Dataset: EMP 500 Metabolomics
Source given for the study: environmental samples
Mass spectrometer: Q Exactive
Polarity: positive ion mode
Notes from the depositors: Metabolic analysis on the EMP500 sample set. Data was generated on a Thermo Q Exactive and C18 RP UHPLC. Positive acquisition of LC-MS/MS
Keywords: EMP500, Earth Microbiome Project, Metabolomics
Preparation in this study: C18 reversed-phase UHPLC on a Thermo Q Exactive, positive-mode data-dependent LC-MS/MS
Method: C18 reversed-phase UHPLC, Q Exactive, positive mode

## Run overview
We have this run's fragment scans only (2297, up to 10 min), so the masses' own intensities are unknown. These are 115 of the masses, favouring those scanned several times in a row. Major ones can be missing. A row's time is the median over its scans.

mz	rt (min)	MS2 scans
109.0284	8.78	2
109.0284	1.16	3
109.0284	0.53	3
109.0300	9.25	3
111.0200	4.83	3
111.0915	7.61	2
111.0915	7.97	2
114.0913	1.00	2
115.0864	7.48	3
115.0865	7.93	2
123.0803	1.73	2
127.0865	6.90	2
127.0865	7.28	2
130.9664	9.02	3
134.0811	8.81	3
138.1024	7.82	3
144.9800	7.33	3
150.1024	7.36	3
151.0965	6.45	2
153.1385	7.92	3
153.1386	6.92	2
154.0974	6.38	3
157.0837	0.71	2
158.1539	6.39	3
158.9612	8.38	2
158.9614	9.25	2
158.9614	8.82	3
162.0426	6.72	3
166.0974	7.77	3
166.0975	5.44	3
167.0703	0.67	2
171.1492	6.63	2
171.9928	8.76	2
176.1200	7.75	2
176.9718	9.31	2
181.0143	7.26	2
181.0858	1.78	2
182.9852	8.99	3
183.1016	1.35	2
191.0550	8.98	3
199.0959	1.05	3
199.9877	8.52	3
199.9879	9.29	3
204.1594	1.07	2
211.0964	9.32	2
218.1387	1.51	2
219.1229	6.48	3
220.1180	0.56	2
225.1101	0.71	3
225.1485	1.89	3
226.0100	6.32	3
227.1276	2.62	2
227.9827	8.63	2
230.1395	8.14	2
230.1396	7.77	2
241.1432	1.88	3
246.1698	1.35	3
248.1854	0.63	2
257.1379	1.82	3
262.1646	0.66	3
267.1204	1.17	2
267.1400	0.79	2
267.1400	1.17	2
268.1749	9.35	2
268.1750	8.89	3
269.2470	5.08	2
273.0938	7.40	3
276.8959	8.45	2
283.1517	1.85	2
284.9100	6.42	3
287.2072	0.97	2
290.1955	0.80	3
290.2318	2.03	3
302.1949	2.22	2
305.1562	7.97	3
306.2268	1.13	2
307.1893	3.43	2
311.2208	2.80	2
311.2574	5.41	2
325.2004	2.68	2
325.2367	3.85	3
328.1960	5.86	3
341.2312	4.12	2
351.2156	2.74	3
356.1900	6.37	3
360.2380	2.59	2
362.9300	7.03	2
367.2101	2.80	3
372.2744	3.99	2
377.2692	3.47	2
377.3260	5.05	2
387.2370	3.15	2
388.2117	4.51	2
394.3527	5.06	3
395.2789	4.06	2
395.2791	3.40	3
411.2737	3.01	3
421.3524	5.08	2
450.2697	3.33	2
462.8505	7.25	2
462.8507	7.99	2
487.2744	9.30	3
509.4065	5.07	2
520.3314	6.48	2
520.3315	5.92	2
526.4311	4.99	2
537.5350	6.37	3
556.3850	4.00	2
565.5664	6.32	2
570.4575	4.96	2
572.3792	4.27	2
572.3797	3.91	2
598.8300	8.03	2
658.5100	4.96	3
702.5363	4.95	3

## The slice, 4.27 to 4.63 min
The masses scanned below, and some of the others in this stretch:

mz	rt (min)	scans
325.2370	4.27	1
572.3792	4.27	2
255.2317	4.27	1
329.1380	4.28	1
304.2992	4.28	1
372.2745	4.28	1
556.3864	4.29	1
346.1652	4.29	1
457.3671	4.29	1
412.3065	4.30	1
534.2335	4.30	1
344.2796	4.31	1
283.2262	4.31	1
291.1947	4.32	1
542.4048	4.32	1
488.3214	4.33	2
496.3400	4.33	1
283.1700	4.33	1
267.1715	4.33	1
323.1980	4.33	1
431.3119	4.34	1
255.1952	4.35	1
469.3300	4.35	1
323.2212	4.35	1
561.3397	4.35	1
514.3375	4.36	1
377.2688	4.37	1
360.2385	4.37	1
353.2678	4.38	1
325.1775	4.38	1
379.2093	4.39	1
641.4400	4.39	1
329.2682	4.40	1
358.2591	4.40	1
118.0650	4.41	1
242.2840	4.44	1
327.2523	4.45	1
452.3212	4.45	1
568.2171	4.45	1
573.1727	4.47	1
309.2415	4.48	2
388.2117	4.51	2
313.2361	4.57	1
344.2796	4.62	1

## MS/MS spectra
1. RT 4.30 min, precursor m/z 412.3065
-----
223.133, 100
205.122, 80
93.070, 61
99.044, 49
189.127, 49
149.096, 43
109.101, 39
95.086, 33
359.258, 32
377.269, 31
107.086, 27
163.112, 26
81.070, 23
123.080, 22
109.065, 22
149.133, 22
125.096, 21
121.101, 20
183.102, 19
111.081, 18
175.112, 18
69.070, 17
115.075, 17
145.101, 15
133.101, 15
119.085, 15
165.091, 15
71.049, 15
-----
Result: Best ion formula, uncertain: C23H42NO5+. (p = 0.65).
Peaks:
69.070: C5H9+
71.049: C4H7O+
81.070: C6H9+
93.070: C7H9+
95.086: C7H11+
99.044: C5H7O2+
107.086: C8H11+
109.065: C7H9O+
109.101: C8H13+
111.081: C7H11O+
115.075: C6H11O2+
119.085: C9H11+
121.101: C9H13+
123.080: C8H11O+
125.096: C8H13O+
133.101: C10H13+
145.101: C11H13+
149.096: C10H13O+
149.133: C11H17+
163.112: C11H15O+
165.091: C10H13O2+
175.112: C12H15O+
183.102: C10H15O3+
189.127: C13H17O+
205.122: C13H17O2+
223.133: C13H19O3+
359.258: C23H35O3+ (2 H2O + NH3 lost)
377.269: C23H37O4+ (H2O + NH3 lost)

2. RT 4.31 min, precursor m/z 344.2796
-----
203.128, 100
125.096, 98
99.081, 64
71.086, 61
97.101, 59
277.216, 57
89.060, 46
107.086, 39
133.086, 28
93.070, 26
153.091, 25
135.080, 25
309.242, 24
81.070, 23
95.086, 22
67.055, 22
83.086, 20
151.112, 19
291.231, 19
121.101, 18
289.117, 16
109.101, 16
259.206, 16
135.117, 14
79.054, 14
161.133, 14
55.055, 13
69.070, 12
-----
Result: Composition C19H38NO4+; not identified further. (p = 0.97).
Peaks:
55.055: C4H7+
67.055: C5H7+
69.070: C5H9+
71.086: C5H11+
79.054: C6H7+
81.070: C6H9+
83.086: C6H11+
93.070: C7H9+
95.086: C7H11+
97.101: C7H13+
99.081: C6H11O+
107.086: C8H11+
109.101: C8H13+
121.101: C9H13+
125.096: C8H13O+
135.080: C9H11O+
135.117: C10H15+
151.112: C10H15O+
153.091: C9H13O2+
161.133: C12H17+
203.128: C10H19O4+
259.206: C18H27O+
277.216: C18H29O2+
291.231: C19H31O2+ (2 H2O + NH3 lost)
309.242: C19H33O3+ (H2O + NH3 lost)

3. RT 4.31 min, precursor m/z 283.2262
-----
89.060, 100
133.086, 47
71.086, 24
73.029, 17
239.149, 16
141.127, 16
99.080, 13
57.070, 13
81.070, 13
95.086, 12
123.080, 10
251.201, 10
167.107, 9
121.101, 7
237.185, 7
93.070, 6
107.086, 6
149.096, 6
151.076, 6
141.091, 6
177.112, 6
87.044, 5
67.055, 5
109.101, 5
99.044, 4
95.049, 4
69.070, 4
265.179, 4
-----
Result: Ion C17H31O3+, likely [M+H]+ of C17H30O3; structure open. (p = 0.77).
Peaks:
57.070: C4H9+
67.055: C5H7+
69.070: C5H9+
71.086: C5H11+
73.029: C3H5O2+
81.070: C6H9+
87.044: C4H7O2+
93.070: C7H9+
95.049: C6H7O+
95.086: C7H11+
99.044: C5H7O2+
99.080: C6H11O+
107.086: C8H11+
109.101: C8H13+
121.101: C9H13+
123.080: C8H11O+
141.091: C8H13O2+
141.127: C9H17O+
149.096: C10H13O+
151.076: C9H11O2+
167.107: C10H15O2+
237.185: C15H25O2+ (C2H6O lost)
251.201: C16H27O2+ (CH4O lost)

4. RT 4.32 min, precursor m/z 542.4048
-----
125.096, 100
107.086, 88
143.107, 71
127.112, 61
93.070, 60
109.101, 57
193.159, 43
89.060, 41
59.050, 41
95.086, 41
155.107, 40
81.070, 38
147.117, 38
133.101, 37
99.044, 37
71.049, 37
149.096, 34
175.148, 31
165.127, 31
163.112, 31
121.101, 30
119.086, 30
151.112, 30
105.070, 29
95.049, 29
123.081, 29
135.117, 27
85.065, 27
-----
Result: Tentatively Pseudodehydrothyrsiferol, C=C(CCC(O)C1(C)CCC(C(C)(C)O)O1)C1CCC2OC(C3(C)CCC(C(C)(C)O)O3)CCC2(C)O1 or a related isomer (C30H52O7, [M+NH4]+). (p = 0.50).
Peaks:
59.050: C3H7O+
71.049: C4H7O+
81.070: C6H9+
85.065: C5H9O+
93.070: C7H9+
95.049: C6H7O+
95.086: C7H11+
99.044: C5H7O2+
105.070: C8H9+
107.086: C8H11+
109.101: C8H13+
119.086: C9H11+
121.101: C9H13+
123.081: C8H11O+
125.096: C8H13O+
127.112: C8H15O+
133.101: C10H13+
135.117: C10H15+
143.107: C8H15O2+
147.117: C11H15+
149.096: C10H13O+
151.112: C10H15O+
155.107: C9H15O2+
163.112: C11H15O+
165.127: C11H17O+
175.148: C13H19+
193.159: C13H21O+
Possible structures for C30H52O7 [M+NH4]+ (probability):
Pseudodehydrothyrsiferol, C=C(CCC(O)C1(C)CCC(C(C)(C)O)O1)C1CCC2OC(C3(C)CCC(C(C)(C)O)O3)CCC2(C)O1 0.29
CC(CO)C1CCC(C)(C2CCC(C)(C3CCC(C4(C)CCC(C5(C)CCC(C(C)(C)O)O5)O4)O3)O2)O1 0.06
other 0.65

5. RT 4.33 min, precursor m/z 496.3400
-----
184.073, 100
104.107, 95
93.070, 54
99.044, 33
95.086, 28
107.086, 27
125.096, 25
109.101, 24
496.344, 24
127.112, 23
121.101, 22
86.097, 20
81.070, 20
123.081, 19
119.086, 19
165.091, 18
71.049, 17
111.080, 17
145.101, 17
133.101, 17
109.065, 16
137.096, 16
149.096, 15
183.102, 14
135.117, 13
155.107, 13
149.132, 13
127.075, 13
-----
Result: LPC 16:0, C24H50NO7P, [M+H]+; lysophosphatidylcholine by its class-specific fragments.
Peaks:
71.049: C4H7O+
81.070: C6H9+
86.097: C5H12N+
93.070: C7H9+
95.086: C7H11+
99.044: C5H7O2+
104.107: C5H14NO+
107.086: C8H11+
109.065: C7H9O+
109.101: C8H13+
111.080: C7H11O+
119.086: C9H11+
121.101: C9H13+
123.081: C8H11O+
125.096: C8H13O+
127.075: C7H11O2+
127.112: C8H15O+
133.101: C10H13+
135.117: C10H15+
137.096: C9H13O+
145.101: C11H13+
149.096: C10H13O+
149.132: C11H17+
155.107: C9H15O2+
165.091: C10H13O2+
183.102: C10H15O3+
184.073: C5H15NO4P+
496.344: precursor

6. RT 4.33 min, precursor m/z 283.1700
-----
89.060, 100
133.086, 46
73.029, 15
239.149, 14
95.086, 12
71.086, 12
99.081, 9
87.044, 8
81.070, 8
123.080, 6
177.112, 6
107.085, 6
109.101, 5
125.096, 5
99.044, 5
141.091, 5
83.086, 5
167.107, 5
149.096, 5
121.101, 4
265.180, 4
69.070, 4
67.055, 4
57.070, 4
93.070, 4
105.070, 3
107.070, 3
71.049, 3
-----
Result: By mass alone: 133.086 C6H13O3+, 125.096 C8H13O+, 123.080 C8H11O+, 109.101 C8H13+, 107.085 C8H11+, 99.081 C6H11O+, 99.044 C5H7O2+, 95.086 C7H11+, 89.060 C4H9O2+, 87.044 C4H7O2+, 81.070 C6H9+, 73.029 C3H5O2+, 71.086 C5H11+. Commonly read as 133.086 (polyethylene glycol unit), 89.060 (polyethylene glycol unit), though other structures fit. No formula scored well. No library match.

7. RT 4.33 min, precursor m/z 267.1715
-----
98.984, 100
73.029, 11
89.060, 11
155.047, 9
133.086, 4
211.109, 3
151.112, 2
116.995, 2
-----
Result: Ranked ion formulas (unconfirmed): C12H28O4P+, score 0.58. If right, neutral C12H27O4P, [M+H]+. Under C12H28O4P+: fragments: 155.047 C4H12O4P+, 98.984 H4O4P+. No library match.

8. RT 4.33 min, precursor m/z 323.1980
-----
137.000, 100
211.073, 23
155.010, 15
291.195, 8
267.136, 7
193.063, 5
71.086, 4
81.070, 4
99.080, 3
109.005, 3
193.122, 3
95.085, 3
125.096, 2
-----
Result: Likely butyl 3-dibutoxyphosphorylpropanoate, CCCCOC(=O)CCP(=O)(OCCCC)OCCCC (C15H31O5P, [M+H]+). (p = 0.71).
Peaks:
71.086: C5H11+
137.000: C3H6O4P+
155.010: C3H8O5P+
193.063: C7H14O4P+
211.073: C7H16O5P+
267.136: C11H24O5P+ (C4H8 lost)
Possible structures for C15H31O5P [M+H]+ (probability):
butyl 3-dibutoxyphosphorylpropanoate, CCCCOC(=O)CCP(=O)(OCCCC)OCCCC 0.71
other 0.29

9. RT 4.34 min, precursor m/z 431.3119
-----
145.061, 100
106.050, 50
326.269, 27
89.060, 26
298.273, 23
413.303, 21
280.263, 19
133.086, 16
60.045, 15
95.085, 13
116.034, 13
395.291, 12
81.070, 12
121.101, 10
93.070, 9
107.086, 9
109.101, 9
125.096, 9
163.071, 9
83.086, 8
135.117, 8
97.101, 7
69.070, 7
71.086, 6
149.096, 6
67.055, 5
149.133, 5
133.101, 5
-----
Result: Ion C22H43N2O6+, likely [M+H]+ of C22H42N2O6; structure open. (p = 0.95).
Peaks:
60.045: C2H6NO+
67.055: C5H7+
69.070: C5H9+
71.086: C5H11+
81.070: C6H9+
83.086: C6H11+
93.070: C7H9+
95.085: C7H11+
97.101: C7H13+
106.050: C3H8NO3+
107.086: C8H11+
109.101: C8H13+
116.034: C4H6NO3+
121.101: C9H13+
125.096: C8H13O+
133.101: C10H13+
135.117: C10H15+
145.061: C5H9N2O3+
149.096: C10H13O+
149.133: C11H17+
163.071: C5H11N2O4+
280.263: C18H34NO+
298.273: C18H36NO2+
326.269: C19H36NO3+
395.291: C22H39N2O4+ (2 H2O lost)

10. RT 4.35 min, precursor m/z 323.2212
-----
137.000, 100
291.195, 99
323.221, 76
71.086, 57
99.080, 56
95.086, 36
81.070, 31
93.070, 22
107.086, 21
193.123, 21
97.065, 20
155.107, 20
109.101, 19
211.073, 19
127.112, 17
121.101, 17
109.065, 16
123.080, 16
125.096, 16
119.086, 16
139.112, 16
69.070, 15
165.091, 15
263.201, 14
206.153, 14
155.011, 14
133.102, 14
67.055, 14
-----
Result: Composition C19H31O4+; not identified further. (p = 0.97).
Peaks:
67.055: C5H7+
69.070: C5H9+
71.086: C5H11+
81.070: C6H9+
93.070: C7H9+
95.086: C7H11+
97.065: C6H9O+
99.080: C6H11O+
107.086: C8H11+
109.065: C7H9O+
109.101: C8H13+
119.086: C9H11+
121.101: C9H13+
123.080: C8H11O+
125.096: C8H13O+
127.112: C8H15O+
133.102: C10H13+
139.112: C9H15O+
155.107: C9H15O2+
165.091: C10H13O2+
193.123: C12H17O2+
263.201: C17H27O2+ (C2H4O2 lost)
291.195: C18H27O3+ (CH4O lost)
323.221: precursor

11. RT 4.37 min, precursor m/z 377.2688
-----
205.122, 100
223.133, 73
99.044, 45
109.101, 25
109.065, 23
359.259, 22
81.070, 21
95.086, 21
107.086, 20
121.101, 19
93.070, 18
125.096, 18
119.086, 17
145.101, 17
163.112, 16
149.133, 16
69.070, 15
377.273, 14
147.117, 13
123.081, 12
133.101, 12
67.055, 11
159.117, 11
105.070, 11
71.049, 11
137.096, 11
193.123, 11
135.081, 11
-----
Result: Composition C23H37O4+; not identified further. This scan alone may not settle the call. (p = 0.97).
Peaks:
67.055: C5H7+
69.070: C5H9+
71.049: C4H7O+
81.070: C6H9+
93.070: C7H9+
95.086: C7H11+
99.044: C5H7O2+
105.070: C8H9+
107.086: C8H11+
109.065: C7H9O+
109.101: C8H13+
119.086: C9H11+
121.101: C9H13+
123.081: C8H11O+
125.096: C8H13O+
133.101: C10H13+
135.081: C9H11O+
137.096: C9H13O+
145.101: C11H13+
147.117: C11H15+
149.133: C11H17+
159.117: C12H15+
163.112: C11H15O+
193.123: C12H17O2+
205.122: C13H17O2+
223.133: C13H19O3+
359.259: C23H35O3+ (H2O lost)
377.273: precursor

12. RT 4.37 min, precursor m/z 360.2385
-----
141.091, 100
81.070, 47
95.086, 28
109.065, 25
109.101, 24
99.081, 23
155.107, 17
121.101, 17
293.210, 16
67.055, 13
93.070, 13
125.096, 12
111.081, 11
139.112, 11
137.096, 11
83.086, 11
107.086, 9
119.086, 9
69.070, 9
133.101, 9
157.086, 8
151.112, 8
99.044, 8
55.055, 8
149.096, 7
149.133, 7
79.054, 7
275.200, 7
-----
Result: Ion C18H34NO6+, likely [M+NH4]+ of C18H30O6; structure open. (p = 0.83).
Peaks:
55.055: C4H7+
67.055: C5H7+
69.070: C5H9+
79.054: C6H7+
81.070: C6H9+
83.086: C6H11+
93.070: C7H9+
95.086: C7H11+
99.044: C5H7O2+
99.081: C6H11O+
107.086: C8H11+
109.065: C7H9O+
109.101: C8H13+
111.081: C7H11O+
119.086: C9H11+
121.101: C9H13+
125.096: C8H13O+
133.101: C10H13+
137.096: C9H13O+
139.112: C9H15O+
141.091: C8H13O2+
149.096: C10H13O+
149.133: C11H17+
151.112: C10H15O+
155.107: C9H15O2+
157.086: C8H13O3+

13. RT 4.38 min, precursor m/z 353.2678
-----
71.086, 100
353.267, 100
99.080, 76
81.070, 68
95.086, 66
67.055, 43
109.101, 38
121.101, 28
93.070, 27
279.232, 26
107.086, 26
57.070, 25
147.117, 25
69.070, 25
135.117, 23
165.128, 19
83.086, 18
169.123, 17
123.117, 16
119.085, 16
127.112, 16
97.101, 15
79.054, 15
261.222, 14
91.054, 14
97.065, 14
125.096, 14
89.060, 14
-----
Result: Composition C21H37O4+; not identified further. (p = 1.00).
Peaks:
57.070: C4H9+
67.055: C5H7+
69.070: C5H9+
71.086: C5H11+
79.054: C6H7+
81.070: C6H9+
83.086: C6H11+
91.054: C7H7+
93.070: C7H9+
95.086: C7H11+
97.065: C6H9O+
97.101: C7H13+
99.080: C6H11O+
107.086: C8H11+
109.101: C8H13+
119.085: C9H11+
121.101: C9H13+
123.117: C9H15+
125.096: C8H13O+
127.112: C8H15O+
135.117: C10H15+
147.117: C11H15+
165.128: C11H17O+
169.123: C10H17O2+
261.222: C18H29O+ (C3H8O3 lost)
279.232: C18H31O2+ (C3H6O2 lost)
353.267: precursor

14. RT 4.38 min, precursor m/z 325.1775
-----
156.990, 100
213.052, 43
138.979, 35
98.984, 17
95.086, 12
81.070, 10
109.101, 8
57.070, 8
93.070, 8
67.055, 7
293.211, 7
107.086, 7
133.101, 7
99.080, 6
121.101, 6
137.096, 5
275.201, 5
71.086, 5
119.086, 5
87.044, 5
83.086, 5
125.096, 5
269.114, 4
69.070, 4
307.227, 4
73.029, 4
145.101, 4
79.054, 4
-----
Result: Likely metal adduct ion. (p = 0.69)

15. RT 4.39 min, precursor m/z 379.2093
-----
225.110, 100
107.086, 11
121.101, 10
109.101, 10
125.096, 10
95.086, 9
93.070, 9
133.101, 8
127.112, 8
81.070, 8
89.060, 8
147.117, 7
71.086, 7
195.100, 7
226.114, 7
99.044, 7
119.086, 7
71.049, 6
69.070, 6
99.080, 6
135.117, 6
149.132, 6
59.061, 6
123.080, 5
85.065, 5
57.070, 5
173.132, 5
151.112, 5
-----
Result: Best ion formula, uncertain: C19H32NaO6+. Another ion of the same compound would help confirm this. (p = 0.68).
Peaks:
57.070: C4H9+
69.070: C5H9+
71.049: C4H7O+
71.086: C5H11+
81.070: C6H9+
85.065: C5H9O+
89.060: C4H9O2+
93.070: C7H9+
95.086: C7H11+
99.044: C5H7O2+
99.080: C6H11O+
107.086: C8H11+
109.101: C8H13+
119.086: C9H11+
121.101: C9H13+
123.080: C8H11O+
125.096: C8H13O+
127.112: C8H15O+
133.101: C10H13+
135.117: C10H15+
147.117: C11H15+
149.132: C11H17+
151.112: C10H15O+
173.132: C13H17+
195.100: C9H16NaO3+
225.110: C10H18NaO4+

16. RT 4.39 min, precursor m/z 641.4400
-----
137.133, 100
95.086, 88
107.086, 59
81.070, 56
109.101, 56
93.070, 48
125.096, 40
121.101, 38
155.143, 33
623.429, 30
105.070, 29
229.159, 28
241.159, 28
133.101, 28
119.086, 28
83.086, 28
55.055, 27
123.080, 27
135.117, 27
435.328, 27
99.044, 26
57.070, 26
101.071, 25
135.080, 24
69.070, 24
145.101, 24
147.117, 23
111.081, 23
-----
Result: Composition C39H61O7+; not identified further. This scan alone may not settle the call. (p = 0.93).
Peaks:
55.055: C4H7+
57.070: C4H9+
69.070: C5H9+
81.070: C6H9+
83.086: C6H11+
93.070: C7H9+
95.086: C7H11+
99.044: C5H7O2+
105.070: C8H9+
107.086: C8H11+
109.101: C8H13+
111.081: C7H11O+
119.086: C9H11+
121.101: C9H13+
123.080: C8H11O+
125.096: C8H13O+
133.101: C10H13+
135.080: C9H11O+
135.117: C10H15+
137.133: C10H17+
145.101: C11H13+
147.117: C11H15+
155.143: C10H19O+
229.159: C16H21O+
241.159: C17H21O+
623.429: C39H59O6+ (H2O lost)

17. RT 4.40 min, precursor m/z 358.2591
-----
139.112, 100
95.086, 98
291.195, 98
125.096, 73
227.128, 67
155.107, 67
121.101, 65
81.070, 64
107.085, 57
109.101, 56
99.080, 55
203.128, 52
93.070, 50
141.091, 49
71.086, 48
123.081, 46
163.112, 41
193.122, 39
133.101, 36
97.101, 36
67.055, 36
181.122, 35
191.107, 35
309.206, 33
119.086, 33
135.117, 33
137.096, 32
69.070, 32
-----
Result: Best ion formula, uncertain: C19H36NO5+. (p = 0.59).
Peaks:
67.055: C5H7+
69.070: C5H9+
71.086: C5H11+
81.070: C6H9+
93.070: C7H9+
95.086: C7H11+
97.101: C7H13+
99.080: C6H11O+
107.085: C8H11+
109.101: C8H13+
119.086: C9H11+
121.101: C9H13+
123.081: C8H11O+
125.096: C8H13O+
133.101: C10H13+
135.117: C10H15+
137.096: C9H13O+
139.112: C9H15O+
141.091: C8H13O2+
155.107: C9H15O2+
163.112: C11H15O+
181.122: C11H17O2+
191.107: C12H15O2+
193.122: C12H17O2+
203.128: C10H19O4+
227.128: C12H19O4+
291.195: C18H27O3+
309.206: C18H29O4+

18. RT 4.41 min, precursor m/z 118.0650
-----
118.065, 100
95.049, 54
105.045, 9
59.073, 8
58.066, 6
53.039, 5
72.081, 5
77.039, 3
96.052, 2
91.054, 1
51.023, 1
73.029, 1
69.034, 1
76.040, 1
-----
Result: Best ion formula, uncertain: C8H8N+.

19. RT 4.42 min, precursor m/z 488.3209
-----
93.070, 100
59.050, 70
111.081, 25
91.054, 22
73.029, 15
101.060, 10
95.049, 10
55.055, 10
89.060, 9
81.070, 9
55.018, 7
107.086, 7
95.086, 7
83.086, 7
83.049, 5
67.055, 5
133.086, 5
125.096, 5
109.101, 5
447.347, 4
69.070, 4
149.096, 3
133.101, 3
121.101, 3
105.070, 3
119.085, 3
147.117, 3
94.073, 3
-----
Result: Best ion formula, uncertain: C25H46NO8+. Another ion of the same compound would help confirm this. (p = 0.77).
Peaks:
55.018: C3H3O+
55.055: C4H7+
59.050: C3H7O+
67.055: C5H7+
69.070: C5H9+
73.029: C3H5O2+
81.070: C6H9+
83.049: C5H7O+
83.086: C6H11+
89.060: C4H9O2+
91.054: C7H7+
93.070: C7H9+
95.049: C6H7O+
95.086: C7H11+
101.060: C5H9O2+
107.086: C8H11+
109.101: C8H13+
111.081: C7H11O+
125.096: C8H13O+
133.086: C6H13O3+

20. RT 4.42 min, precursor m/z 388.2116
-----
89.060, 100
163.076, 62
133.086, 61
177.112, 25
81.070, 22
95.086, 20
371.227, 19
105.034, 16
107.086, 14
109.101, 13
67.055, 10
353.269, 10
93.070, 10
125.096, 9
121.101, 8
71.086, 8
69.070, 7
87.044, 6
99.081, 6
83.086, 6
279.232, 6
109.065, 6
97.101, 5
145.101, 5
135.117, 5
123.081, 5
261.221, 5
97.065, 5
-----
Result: Best ion formula, uncertain: C22H30NO5+. This scan alone may not settle the call. (p = 0.74).
Peaks:
67.055: C5H7+
69.070: C5H9+
71.086: C5H11+
81.070: C6H9+
83.086: C6H11+
87.044: C4H7O2+
93.070: C7H9+
95.086: C7H11+
97.065: C6H9O+
97.101: C7H13+
99.081: C6H11O+
105.034: C7H5O+
107.086: C8H11+
109.065: C7H9O+
109.101: C8H13+
121.101: C9H13+
123.081: C8H11O+
125.096: C8H13O+
135.117: C10H15+
145.101: C11H13+
163.076: C10H11O2+

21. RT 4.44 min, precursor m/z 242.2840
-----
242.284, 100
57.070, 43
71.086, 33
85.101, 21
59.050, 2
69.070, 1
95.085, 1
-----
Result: Composition C16H36N+; not identified further. (p = 1.00).
Peaks:
57.070: C4H9+
71.086: C5H11+
85.101: C6H13+
242.284: precursor

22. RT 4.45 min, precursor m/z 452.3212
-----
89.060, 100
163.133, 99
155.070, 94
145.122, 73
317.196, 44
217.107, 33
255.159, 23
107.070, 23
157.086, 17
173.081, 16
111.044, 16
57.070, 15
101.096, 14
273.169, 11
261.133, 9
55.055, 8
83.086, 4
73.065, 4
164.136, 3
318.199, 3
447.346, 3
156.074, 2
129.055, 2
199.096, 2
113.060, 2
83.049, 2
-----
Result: Likely Bis[2-(2-butoxyethoxy)ethyl] hexandioate, CCCCOCCOCCOC(=O)CCCCC(=O)OCCOCCOCCCC (C22H42O8, [M+NH4]+). (p = 0.71).
Peaks:
55.055: C4H7+
57.070: C4H9+ (piece *CCCC)
83.086: C6H11+
89.060: C4H9O2+
101.096: C6H13O+ (piece *CCOCCCC)
107.070: C4H11O3+
111.044: C6H7O2+
145.122: C8H17O2+ (piece *CCOCCOCCCC)
155.070: C8H11O3+
157.086: C8H13O3+
163.133: C8H19O3+ (piece *OCCOCCOCCCC)
173.081: C8H13O4+
217.107: C10H17O5+
Possible structures for C22H42O8 [M+NH4]+ (probability):
Bis[2-(2-butoxyethoxy)ethyl] hexandioate, CCCCOCCOCCOC(=O)CCCCC(=O)OCCOCCOCCCC 0.71
bis[2-(2-butoxyethoxy)ethyl] 2-propylpropanedioate, CCCCOCCOCCOC(=O)C(CCC)C(=O)OCCOCCOCCCC 0.03
other 0.26

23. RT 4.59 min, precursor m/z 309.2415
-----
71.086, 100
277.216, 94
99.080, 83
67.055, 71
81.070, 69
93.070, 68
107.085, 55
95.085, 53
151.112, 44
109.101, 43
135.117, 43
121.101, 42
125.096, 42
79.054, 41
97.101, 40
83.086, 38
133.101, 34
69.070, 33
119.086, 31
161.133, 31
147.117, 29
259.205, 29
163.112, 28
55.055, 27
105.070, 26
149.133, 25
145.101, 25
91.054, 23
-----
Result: Tentatively the lipid FA 18:3;O methyl ester (C19H32O3, [M+H]+). (p = 0.62).
Peaks:
55.055: C4H7+
67.055: C5H7+
69.070: C5H9+
71.086: C5H11+
79.054: C6H7+
81.070: C6H9+
83.086: C6H11+
91.054: C7H7+
93.070: C7H9+
95.085: C7H11+
97.101: C7H13+
99.080: C6H11O+
105.070: C8H9+
107.085: C8H11+
109.101: C8H13+
119.086: C9H11+
121.101: C9H13+
125.096: C8H13O+
133.101: C10H13+
135.117: C10H15+
145.101: C11H13+
147.117: C11H15+
149.133: C11H17+
151.112: C10H15O+
161.133: C12H17+
163.112: C11H15O+
259.205: C18H27O+
277.216: C18H29O2+ (CH4O lost)

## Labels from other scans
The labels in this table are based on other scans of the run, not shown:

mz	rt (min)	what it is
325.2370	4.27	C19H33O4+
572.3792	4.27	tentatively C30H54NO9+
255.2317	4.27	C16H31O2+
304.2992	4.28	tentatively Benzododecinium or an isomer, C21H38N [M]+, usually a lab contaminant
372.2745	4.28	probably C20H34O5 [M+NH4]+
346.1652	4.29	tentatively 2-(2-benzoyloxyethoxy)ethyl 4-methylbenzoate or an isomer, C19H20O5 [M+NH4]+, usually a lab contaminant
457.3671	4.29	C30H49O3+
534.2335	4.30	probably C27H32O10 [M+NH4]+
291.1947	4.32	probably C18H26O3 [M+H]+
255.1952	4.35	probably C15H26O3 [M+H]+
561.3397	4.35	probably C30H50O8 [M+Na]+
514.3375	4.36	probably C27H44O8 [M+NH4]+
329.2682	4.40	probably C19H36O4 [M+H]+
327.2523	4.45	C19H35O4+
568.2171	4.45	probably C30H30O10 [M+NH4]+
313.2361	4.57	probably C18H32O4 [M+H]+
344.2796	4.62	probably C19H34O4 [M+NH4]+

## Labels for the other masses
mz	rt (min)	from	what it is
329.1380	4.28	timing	probably [M+H]+ of the molecule that gives 346.1652 (tentatively 2-(2-benzoyloxyethoxy)ethyl 4-methylbenzoate or an isomer), usually a lab contaminant
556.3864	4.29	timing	probably [M+NH4]+ of the molecule that gives 561.3397 (C30H50O8)
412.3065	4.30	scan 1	tentatively C23H42NO5+
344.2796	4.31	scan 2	C19H38NO4+
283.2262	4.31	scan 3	probably C17H30O3 [M+H]+
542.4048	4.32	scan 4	tentatively Pseudodehydrothyrsiferol or an isomer, C30H52O7 [M+NH4]+
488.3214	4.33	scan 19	tentatively C25H46NO8+
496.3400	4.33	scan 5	LPC 16:0, C24H50NO7P [M+H]+
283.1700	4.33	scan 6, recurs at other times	not assigned (perhaps background, or a peak's tail)
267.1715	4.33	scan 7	not assigned
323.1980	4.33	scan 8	likely butyl 3-dibutoxyphosphorylpropanoate, C15H31O5P [M+H]+, usually a lab contaminant
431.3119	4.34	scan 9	probably C22H42N2O6 [M+H]+
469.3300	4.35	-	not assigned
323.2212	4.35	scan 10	C19H31O4+
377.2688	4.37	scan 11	probably C23H37O4+
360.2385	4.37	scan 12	probably C18H30O6 [M+NH4]+
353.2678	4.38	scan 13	C21H37O4+
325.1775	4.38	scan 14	probably a metal adduct ion
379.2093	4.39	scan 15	tentatively C19H32NaO6+
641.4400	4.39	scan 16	probably C39H61O7+
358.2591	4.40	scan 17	tentatively C19H36NO5+
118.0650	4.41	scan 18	tentatively C8H8N+
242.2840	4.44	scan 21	C16H36N+
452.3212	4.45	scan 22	likely Bis[2-(2-butoxyethoxy)ethyl] hexandioate, C22H42O8 [M+NH4]+, usually a lab contaminant
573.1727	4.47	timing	probably [M+Na]+ of the molecule that gives 568.2171 (C30H30O10)
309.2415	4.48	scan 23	tentatively FA 18:3;O methyl ester, C19H32O3 [M+H]+
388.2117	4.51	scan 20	tentatively C22H30NO5+

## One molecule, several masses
- At 4.29 min, 2 masses probably come from one molecule, tentatively 2-(2-benzoyloxyethoxy)ethyl 4-methylbenzoate or an isomer (C19H20O5), usually a lab contaminant: 346.1652 [M+NH4]+ and 329.1380 [M+H]+.
- At 4.35 min, 2 masses probably come from one molecule, C30H50O8: 561.3397 [M+Na]+ and 556.3864 [M+NH4]+.
- At 4.45 min, 2 masses probably come from one molecule, C30H30O10: 568.2171 [M+NH4]+ and 573.1727 [M+Na]+.